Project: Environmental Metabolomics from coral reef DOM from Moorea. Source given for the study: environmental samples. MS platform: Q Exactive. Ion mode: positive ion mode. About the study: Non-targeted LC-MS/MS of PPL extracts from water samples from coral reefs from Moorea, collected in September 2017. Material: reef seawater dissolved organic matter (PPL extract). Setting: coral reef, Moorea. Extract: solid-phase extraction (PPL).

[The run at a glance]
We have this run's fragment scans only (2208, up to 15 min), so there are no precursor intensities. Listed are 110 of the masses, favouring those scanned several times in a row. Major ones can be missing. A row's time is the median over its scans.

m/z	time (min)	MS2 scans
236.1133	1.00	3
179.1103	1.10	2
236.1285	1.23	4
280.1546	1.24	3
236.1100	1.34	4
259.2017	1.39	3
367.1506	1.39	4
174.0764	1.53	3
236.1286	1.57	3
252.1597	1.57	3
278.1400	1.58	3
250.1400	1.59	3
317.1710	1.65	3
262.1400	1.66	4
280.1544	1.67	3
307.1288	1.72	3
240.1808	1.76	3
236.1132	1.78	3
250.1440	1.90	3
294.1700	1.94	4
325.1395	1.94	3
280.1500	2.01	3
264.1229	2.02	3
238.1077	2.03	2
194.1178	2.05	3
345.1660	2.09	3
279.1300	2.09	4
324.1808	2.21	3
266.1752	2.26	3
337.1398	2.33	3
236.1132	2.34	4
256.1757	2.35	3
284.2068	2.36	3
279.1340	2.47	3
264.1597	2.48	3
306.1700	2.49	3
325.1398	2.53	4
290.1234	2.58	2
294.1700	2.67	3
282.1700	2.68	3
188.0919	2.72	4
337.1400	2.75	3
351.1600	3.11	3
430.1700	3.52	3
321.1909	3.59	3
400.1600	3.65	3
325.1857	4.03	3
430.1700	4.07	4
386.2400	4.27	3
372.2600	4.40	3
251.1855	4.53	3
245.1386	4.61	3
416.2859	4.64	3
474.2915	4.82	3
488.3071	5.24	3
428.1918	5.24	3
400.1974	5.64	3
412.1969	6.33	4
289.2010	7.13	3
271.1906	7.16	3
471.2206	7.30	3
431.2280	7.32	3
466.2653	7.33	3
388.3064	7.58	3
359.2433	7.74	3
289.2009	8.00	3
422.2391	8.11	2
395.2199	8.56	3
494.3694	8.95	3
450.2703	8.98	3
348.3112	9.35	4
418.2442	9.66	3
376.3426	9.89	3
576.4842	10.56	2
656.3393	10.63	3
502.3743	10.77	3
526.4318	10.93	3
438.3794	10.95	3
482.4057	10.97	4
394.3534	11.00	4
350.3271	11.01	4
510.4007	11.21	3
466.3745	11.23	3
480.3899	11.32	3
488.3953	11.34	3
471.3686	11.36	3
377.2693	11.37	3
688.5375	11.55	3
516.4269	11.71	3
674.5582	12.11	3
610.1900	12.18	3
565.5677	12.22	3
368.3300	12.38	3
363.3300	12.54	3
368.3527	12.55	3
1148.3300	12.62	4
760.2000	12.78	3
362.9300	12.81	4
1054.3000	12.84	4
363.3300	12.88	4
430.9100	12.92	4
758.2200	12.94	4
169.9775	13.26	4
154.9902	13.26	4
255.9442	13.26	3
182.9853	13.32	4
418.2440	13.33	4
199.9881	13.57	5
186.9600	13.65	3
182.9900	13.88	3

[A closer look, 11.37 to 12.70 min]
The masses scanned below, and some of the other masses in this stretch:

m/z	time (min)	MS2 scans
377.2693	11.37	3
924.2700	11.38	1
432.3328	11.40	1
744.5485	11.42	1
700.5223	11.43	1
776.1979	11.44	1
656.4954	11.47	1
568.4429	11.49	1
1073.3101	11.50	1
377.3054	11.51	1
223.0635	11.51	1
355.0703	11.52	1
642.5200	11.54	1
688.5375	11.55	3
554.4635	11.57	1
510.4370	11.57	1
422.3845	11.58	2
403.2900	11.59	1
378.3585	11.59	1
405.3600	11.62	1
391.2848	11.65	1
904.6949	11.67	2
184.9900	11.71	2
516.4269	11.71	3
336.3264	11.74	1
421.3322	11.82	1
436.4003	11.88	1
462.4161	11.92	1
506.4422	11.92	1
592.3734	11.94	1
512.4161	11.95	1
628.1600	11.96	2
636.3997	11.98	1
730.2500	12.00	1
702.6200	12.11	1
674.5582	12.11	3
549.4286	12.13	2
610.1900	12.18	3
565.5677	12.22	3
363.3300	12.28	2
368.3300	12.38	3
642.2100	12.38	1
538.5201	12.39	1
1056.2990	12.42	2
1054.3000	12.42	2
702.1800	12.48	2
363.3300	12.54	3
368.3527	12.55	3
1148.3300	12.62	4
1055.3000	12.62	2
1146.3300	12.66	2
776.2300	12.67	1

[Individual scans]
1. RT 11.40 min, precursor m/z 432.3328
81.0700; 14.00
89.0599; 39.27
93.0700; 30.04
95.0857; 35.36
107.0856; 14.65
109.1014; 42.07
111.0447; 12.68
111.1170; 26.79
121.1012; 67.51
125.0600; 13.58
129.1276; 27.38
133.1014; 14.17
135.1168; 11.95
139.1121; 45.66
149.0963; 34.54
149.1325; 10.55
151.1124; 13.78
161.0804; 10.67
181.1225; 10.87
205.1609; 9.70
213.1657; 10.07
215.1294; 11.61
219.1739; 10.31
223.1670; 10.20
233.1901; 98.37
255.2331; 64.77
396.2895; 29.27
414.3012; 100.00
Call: C23H46NO6+; most likely C23H42O6 as [M+NH4]+. No structure assigned. A better scan would help confirm this.
Peak formulas, by exact mass:
  81.0700 C6H9+
  93.0700 C7H9+
  95.0857 C7H11+
  107.0856 C8H11+
  109.1014 C8H13+
  111.0447 C6H7O2+
  111.1170 C8H15+
  121.1012 C9H13+
  125.0600 C7H9O2+
  129.1276 C8H17O+
  133.1014 C10H13+
  135.1168 C10H15+
  139.1121 C9H15O+
  149.0963 C10H13O+
  149.1325 C11H17+
  151.1124 C10H15O+
  161.0804 C7H13O4+
  181.1225 C11H17O2+
  219.1739 C15H23O+
  233.1901 C16H25O+
  255.2331 C16H31O2+

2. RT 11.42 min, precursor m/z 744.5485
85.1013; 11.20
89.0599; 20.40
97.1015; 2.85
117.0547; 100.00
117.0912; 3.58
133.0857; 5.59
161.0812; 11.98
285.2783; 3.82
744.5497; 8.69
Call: Fragments with one fitting formula: 161.0812 C7H13O4+, 133.0857 C6H13O3+, 117.0547 C5H9O3+, 89.0599 C4H9O2+, 85.1013 C6H13+. Commonly read as 89.0599 (polyethylene glycol unit), though other structures fit.

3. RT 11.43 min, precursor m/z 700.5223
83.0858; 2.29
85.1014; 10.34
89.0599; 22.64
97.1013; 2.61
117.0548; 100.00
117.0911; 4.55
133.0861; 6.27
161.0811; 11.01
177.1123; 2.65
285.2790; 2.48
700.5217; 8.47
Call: Fragments with one fitting formula: 161.0811 C7H13O4+, 133.0861 C6H13O3+, 117.0548 C5H9O3+, 89.0599 C4H9O2+, 85.1014 C6H13+. Commonly read as 89.0599 (polyethylene glycol unit), though other structures fit. Tentative formulas, best first: C35H74NO12+, score 0.29.

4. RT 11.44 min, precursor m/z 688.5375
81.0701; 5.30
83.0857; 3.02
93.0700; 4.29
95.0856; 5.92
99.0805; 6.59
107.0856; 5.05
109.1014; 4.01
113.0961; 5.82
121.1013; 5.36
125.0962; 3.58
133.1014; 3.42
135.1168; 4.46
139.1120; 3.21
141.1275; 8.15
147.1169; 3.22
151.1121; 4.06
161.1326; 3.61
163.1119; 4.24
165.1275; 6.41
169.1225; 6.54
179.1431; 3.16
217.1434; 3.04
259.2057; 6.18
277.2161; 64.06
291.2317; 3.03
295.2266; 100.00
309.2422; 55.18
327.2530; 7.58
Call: Tentative formulas, best first: C38H74NO9+, score 0.75. The first would be C38H73NO9 as [M+H]+. Under C38H74NO9+: fragment formulas: 327.2530 C19H35O4+, 309.2422 C19H33O3+, 295.2266 C18H31O3+, 277.2161 C18H29O2+, 259.2057 C18H27O+, 169.1225 C10H17O2+, 165.1275 C11H17O+, 163.1119 C11H15O+, 151.1121 C10H15O+, 141.1275 C9H17O+, 135.1168 C10H15+, 121.1013 C9H13+, 113.0961 C7H13O+, 109.1014 C8H13+, 107.0856 C8H11+, 99.0805 C6H11O+, 95.0856 C7H11+, 93.0700 C7H9+, 81.0701 C6H9+.

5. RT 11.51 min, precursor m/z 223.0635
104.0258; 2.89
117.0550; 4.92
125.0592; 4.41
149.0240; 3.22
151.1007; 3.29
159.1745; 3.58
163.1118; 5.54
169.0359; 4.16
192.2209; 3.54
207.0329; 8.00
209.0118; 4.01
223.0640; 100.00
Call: Likely siloxane background ion. A better scan would help confirm this.

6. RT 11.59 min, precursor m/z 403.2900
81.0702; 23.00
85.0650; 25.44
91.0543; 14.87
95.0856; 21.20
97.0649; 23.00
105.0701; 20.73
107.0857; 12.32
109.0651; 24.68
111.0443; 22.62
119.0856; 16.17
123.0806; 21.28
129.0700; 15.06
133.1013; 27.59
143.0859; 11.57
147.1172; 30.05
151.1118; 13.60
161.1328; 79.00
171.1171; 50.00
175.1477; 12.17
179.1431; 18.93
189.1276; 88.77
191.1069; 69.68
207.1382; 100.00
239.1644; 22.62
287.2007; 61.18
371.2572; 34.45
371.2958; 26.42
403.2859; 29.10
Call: Fragments with one fitting formula: 171.1171 C13H15+, 161.1328 C12H17+, 151.1118 C10H15O+, 147.1172 C11H15+, 143.0859 C11H11+, 133.1013 C10H13+, 129.0700 C10H9+, 123.0806 C8H11O+, 119.0856 C9H11+, 111.0443 C6H7O2+, 109.0651 C7H9O+, 107.0857 C8H11+, 105.0701 C8H9+, 97.0649 C6H9O+, 95.0856 C7H11+, 91.0543 C7H7+, 85.0650 C5H9O+, 81.0702 C6H9+.

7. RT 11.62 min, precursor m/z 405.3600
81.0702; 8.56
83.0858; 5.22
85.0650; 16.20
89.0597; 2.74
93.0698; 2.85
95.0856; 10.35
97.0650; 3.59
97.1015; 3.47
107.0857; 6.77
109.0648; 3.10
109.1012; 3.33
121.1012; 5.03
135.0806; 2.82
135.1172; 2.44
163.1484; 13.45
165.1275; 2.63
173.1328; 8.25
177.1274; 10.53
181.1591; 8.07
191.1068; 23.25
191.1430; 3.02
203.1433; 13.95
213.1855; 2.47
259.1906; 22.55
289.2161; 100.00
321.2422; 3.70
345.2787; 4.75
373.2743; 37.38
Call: Fragments with one fitting formula: 173.1328 C13H17+, 163.1484 C12H19+, 121.1012 C9H13+, 107.0857 C8H11+, 95.0856 C7H11+, 85.0650 C5H9O+, 83.0858 C6H11+, 81.0702 C6H9+.

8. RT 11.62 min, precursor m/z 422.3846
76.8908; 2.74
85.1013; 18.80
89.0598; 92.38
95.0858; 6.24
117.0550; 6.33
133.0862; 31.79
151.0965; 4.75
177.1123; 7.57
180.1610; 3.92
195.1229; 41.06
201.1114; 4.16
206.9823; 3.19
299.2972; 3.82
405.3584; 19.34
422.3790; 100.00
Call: Mass differences fit NH3 to 405.3584. Fragments with one fitting formula: 151.0965 C6H15O4+, 133.0862 C6H13O3+, 117.0550 C5H9O3+, 95.0858 C7H11+, 89.0598 C4H9O2+, 85.1013 C6H13+. Commonly read as 133.0862 (polyethylene glycol unit), 89.0598 (polyethylene glycol unit), though other structures fit.

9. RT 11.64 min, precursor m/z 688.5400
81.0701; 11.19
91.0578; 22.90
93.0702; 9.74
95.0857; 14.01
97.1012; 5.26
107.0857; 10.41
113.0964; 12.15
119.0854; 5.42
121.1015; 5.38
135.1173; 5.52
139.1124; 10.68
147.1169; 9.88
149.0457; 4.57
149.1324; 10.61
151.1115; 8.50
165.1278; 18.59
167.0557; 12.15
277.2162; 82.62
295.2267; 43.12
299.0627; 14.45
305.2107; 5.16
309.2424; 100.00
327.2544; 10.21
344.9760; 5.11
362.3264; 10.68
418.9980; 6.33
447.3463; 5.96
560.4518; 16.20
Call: Fragments with one fitting formula: 165.1278 C11H17O+, 151.1115 C10H15O+, 149.1324 C11H17+, 147.1169 C11H15+, 135.1173 C10H15+, 121.1015 C9H13+, 119.0854 C9H11+, 113.0964 C7H13O+, 107.0857 C8H11+, 97.1012 C7H13+, 95.0857 C7H11+, 93.0702 C7H9+, 81.0701 C6H9+.

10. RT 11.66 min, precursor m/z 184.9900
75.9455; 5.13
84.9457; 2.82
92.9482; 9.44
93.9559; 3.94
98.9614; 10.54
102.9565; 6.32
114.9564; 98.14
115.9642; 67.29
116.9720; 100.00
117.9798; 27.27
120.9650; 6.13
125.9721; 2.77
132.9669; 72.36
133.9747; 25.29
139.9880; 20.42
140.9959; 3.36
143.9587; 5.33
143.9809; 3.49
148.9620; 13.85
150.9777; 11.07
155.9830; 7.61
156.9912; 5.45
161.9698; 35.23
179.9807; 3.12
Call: Likely inorganic or metal-containing ion.

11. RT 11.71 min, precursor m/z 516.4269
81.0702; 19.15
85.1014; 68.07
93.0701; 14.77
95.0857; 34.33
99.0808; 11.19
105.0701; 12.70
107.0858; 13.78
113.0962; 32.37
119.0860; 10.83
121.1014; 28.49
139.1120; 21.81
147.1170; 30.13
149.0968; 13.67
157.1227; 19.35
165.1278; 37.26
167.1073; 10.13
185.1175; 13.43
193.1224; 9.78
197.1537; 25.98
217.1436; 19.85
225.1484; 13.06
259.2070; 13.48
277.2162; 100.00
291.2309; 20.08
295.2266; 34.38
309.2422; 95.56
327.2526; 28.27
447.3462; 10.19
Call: Best ion formula, uncertain: C29H58NO6+. This ion alone may not settle the call.
Peak formulas, by exact mass:
  81.0702 C6H9+
  85.1014 C6H13+
  93.0701 C7H9+
  95.0857 C7H11+
  99.0808 C6H11O+
  105.0701 C8H9+
  107.0858 C8H11+
  113.0962 C7H13O+
  119.0860 C9H11+
  121.1014 C9H13+
  139.1120 C9H15O+
  147.1170 C11H15+
  149.0968 C10H13O+
  157.1227 C9H17O2+
  165.1278 C11H17O+
  167.1073 C10H15O2+
  185.1175 C10H17O3+
  193.1224 C12H17O2+
  197.1537 C12H21O2+
  217.1436 C11H21O4+
  225.1484 C13H21O3+
  277.2162 C18H29O2+
  327.2526 C19H35O4+

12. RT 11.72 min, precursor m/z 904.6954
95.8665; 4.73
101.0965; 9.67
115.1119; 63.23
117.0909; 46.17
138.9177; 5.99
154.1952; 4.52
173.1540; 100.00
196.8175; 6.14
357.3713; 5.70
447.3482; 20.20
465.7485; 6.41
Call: Best ion formula, uncertain: C46H98NO15+.
Possible structures for C46H94O15 [M+NH4]+ (probability):
  CCCCOCC(C)OCC(C)OCC(C)OCC(C)OCC(C)OCC(C)OCC(C)OCC(C)OCC(C)OCC(C)OCC(C)OCC(C)OCC(C)OCC(C)O: 0.43
  CCCCOC(C)COC(C)COC(C)COC(C)COC(C)COC(C)COC(C)COC(C)COC(C)COC(C)COC(C)COC(C)COC(C)COC(C)CO: 0.09
  something else: 0.48
Peak formulas, by exact mass:
  101.0965 C6H13O+
  115.1119 C7H15O+
  117.0909 C6H13O2+
  173.1540 C10H21O2+
  447.3482 C28H47O4+

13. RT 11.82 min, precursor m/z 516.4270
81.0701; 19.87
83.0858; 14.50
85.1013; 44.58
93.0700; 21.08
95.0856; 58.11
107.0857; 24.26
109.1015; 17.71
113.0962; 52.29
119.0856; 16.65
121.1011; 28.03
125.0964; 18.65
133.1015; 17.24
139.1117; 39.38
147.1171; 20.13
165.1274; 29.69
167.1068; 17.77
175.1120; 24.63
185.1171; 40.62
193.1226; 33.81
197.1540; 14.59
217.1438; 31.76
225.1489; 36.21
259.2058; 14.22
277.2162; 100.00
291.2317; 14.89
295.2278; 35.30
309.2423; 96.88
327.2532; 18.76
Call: Best ion formula, uncertain: C29H58NO6+. This ion alone may not settle the call.
Peak formulas, by exact mass:
  81.0701 C6H9+
  83.0858 C6H11+
  85.1013 C6H13+
  93.0700 C7H9+
  95.0856 C7H11+
  107.0857 C8H11+
  109.1015 C8H13+
  113.0962 C7H13O+
  119.0856 C9H11+
  121.1011 C9H13+
  125.0964 C8H13O+
  133.1015 C10H13+
  139.1117 C9H15O+
  147.1171 C11H15+
  165.1274 C11H17O+
  167.1068 C10H15O2+
  175.1120 C12H15O+
  185.1171 C10H17O3+
  193.1226 C12H17O2+
  197.1540 C12H21O2+
  217.1438 C11H21O4+
  225.1489 C13H21O3+
  259.2058 C18H27O+
  277.2162 C18H29O2+
  327.2532 C19H35O4+

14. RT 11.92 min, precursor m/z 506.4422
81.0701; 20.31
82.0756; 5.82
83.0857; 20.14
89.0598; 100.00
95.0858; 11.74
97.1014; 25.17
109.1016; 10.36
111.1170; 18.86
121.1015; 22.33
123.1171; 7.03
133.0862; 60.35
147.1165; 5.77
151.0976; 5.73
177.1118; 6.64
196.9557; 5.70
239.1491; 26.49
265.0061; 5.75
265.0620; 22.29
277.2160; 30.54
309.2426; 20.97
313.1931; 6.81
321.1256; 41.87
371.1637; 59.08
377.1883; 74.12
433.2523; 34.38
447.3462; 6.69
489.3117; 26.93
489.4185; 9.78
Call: Tentatively CCCCCCCCC=CCCCCCCCCOCCOCCOCCOCCOCCO or a related isomer (C28H56O6, [M+NH4]+).
Peak formulas, by exact mass:
  81.0701 C6H9+
  83.0857 C6H11+
  95.0858 C7H11+
  97.1014 C7H13+
  109.1016 C8H13+
  111.1170 C8H15+
  121.1015 C9H13+
  123.1171 C9H15+
  147.1165 C11H15+
  151.0976 C6H15O4+
  239.1491 C10H23O6+
  277.2160 C18H29O2+

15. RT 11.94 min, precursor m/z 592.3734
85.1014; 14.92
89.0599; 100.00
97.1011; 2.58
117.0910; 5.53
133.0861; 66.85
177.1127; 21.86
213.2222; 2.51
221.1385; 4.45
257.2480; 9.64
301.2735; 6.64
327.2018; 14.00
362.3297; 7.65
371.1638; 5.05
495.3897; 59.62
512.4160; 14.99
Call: Tentatively CCCCCCCCCCCCOCCOCCOCCOCCOCCOCCOCCOS(=O)(=O)O or a related isomer (C26H54O11S, [M+NH4]+). Class: Organic sulfuric acids and derivatives.
Peak formulas, by exact mass:
  85.1014 C6H13+
  89.0599 C4H9O2+
  117.0910 C6H13O2+
  133.0861 C6H13O3+
  177.1127 C8H17O4+
  221.1385 C10H21O5+
  257.2480 C16H33O2+
  301.2735 C18H37O3+
  327.2018 C14H31O8+
  495.3897 C26H55O8+ (loss of H3NO3S)

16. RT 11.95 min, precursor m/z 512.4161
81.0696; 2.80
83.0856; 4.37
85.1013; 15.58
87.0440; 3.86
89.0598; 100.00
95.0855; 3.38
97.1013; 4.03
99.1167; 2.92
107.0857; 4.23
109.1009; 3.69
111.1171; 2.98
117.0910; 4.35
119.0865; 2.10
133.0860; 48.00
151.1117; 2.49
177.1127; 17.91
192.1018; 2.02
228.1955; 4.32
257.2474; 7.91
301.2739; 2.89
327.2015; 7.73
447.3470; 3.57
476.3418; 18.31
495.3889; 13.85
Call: Tentatively Dodecylheptaglycol, CCCCCCCCCCCCOCCOCCOCCOCCOCCOCCOCCO or a related isomer (C26H54O8, [M+NH4]+). Class: Organooxygen compounds.
Peak formulas, by exact mass:
  83.0856 C6H11+
  85.1013 C6H13+
  89.0598 C4H9O2+
  97.1013 C7H13+
  107.0857 C8H11+
  117.0910 C6H13O2+
  133.0860 C6H13O3+
  177.1127 C8H17O4+
  228.1955 C13H26NO2+
  257.2474 C16H33O2+
  327.2015 C14H31O8+
  495.3889 C26H55O8+ (loss of NH3)

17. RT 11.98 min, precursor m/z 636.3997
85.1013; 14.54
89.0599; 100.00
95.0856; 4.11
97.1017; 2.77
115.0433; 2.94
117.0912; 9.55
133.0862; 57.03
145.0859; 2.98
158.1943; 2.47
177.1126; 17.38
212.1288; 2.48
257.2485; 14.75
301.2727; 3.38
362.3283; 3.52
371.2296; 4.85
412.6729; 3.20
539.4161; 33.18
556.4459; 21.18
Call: Likely CCCCCCCCCCCCOCCOCCOCCOCCOCCOCCOCCOCCOS(=O)(=O)O or a close isomer (C28H58O12S, [M+NH4]+). Class: Organic sulfuric acids and derivatives.
Peak formulas, by exact mass:
  85.1013 C6H13+
  89.0599 C4H9O2+
  95.0856 C7H11+
  117.0912 C6H13O2+
  133.0862 C6H13O3+
  177.1126 C8H17O4+
  257.2485 C16H33O2+
  539.4161 C28H59O9+ (loss of H3NO3S)

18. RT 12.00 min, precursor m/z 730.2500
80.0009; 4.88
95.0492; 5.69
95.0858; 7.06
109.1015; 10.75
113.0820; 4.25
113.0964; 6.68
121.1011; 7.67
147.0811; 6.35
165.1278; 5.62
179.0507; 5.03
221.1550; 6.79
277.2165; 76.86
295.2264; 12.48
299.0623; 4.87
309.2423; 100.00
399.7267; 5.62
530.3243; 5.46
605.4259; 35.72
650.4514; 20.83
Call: Fragments with one fitting formula: 165.1278 C11H17O+, 121.1011 C9H13+, 113.0964 C7H13O+, 109.1015 C8H13+, 95.0858 C7H11+, 95.0492 C6H7O+.

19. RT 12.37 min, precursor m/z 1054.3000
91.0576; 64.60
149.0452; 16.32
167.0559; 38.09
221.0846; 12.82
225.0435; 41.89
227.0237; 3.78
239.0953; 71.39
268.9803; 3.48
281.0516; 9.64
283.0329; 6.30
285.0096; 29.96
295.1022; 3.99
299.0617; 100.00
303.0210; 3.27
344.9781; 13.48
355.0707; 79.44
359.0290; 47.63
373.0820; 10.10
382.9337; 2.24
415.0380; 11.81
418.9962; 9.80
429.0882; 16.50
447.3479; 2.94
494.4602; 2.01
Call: Likely siloxane background ion.

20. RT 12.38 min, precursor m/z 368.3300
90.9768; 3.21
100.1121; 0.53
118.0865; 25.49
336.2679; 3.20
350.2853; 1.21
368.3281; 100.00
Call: Best ion formula, uncertain: C24H43NNa+. This ion alone may not settle the call.

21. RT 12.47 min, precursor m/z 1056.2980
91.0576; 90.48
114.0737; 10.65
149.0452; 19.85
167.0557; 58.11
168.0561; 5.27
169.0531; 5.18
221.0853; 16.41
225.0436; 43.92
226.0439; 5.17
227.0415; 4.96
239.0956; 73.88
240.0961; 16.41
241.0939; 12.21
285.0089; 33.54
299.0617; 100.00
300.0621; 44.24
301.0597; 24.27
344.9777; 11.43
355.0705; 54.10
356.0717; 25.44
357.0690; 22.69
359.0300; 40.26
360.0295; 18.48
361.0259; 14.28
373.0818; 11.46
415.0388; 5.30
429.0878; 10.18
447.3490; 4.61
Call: Likely siloxane background ion.

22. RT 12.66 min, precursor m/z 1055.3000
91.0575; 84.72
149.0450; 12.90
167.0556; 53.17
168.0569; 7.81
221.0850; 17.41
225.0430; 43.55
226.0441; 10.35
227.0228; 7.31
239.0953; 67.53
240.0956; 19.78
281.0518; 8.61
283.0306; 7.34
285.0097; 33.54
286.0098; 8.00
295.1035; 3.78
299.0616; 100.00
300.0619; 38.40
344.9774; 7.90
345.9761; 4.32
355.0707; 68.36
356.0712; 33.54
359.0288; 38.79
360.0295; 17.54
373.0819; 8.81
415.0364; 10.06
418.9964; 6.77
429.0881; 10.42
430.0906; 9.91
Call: Likely siloxane background ion.

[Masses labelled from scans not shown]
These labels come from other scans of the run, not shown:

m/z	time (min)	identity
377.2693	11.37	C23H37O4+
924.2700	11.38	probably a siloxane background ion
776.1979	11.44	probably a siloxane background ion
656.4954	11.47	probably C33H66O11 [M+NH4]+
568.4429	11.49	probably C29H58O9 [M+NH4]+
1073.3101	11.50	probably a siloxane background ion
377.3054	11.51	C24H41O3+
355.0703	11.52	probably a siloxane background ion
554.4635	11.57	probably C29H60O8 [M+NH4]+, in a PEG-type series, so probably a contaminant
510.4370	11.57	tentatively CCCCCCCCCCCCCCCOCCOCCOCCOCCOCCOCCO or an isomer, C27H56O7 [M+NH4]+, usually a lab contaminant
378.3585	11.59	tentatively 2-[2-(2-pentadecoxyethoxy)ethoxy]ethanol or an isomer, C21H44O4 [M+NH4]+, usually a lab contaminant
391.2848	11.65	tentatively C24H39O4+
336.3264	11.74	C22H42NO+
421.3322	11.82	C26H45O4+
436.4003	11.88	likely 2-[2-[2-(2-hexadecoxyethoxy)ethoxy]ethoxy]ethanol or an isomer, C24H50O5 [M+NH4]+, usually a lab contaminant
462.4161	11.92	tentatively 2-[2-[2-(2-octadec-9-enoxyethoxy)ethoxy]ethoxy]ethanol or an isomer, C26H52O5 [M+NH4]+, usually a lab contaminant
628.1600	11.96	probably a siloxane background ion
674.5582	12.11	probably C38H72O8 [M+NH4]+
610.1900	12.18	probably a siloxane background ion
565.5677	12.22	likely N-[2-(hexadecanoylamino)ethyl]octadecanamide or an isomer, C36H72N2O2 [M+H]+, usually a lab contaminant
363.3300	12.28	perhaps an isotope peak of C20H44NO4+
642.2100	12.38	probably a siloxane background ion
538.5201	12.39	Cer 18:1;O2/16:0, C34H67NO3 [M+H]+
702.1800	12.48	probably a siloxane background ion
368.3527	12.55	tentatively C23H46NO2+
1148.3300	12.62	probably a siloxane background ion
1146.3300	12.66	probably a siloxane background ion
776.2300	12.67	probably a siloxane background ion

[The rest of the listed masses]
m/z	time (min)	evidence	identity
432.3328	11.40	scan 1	probably C23H42O6 [M+NH4]+
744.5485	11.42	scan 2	unknown
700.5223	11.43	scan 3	unknown
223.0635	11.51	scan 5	probably a siloxane background ion
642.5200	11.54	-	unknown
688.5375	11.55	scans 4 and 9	unknown
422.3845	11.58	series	probably an ethoxylated polymer, in a series with steps of C2H4O
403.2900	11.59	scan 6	unknown
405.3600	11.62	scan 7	unknown
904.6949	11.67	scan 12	tentatively C46H98NO15+
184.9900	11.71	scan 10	probably an inorganic or metal-containing ion
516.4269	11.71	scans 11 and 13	tentatively C29H58NO6+
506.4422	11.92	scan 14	tentatively CCCCCCCCC=CCCCCCCCCOCCOCCOCCOCCOCCO or an isomer, C28H56O6 [M+NH4]+, usually a lab contaminant
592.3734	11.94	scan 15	tentatively CCCCCCCCCCCCOCCOCCOCCOCCOCCOCCOCCOS(=O)(=O)O or an isomer, C26H54O11S [M+NH4]+, usually a lab contaminant
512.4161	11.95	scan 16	tentatively Dodecylheptaglycol or an isomer, C26H54O8 [M+NH4]+, usually a lab contaminant
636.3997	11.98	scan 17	likely CCCCCCCCCCCCOCCOCCOCCOCCOCCOCCOCCOCCOS(=O)(=O)O or an isomer, C28H58O12S [M+NH4]+, usually a lab contaminant
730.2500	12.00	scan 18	unknown
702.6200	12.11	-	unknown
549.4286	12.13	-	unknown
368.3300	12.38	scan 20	tentatively C24H43NNa+
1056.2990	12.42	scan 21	probably a siloxane background ion
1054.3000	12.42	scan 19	probably a siloxane background ion
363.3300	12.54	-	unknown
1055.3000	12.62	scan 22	probably a siloxane background ion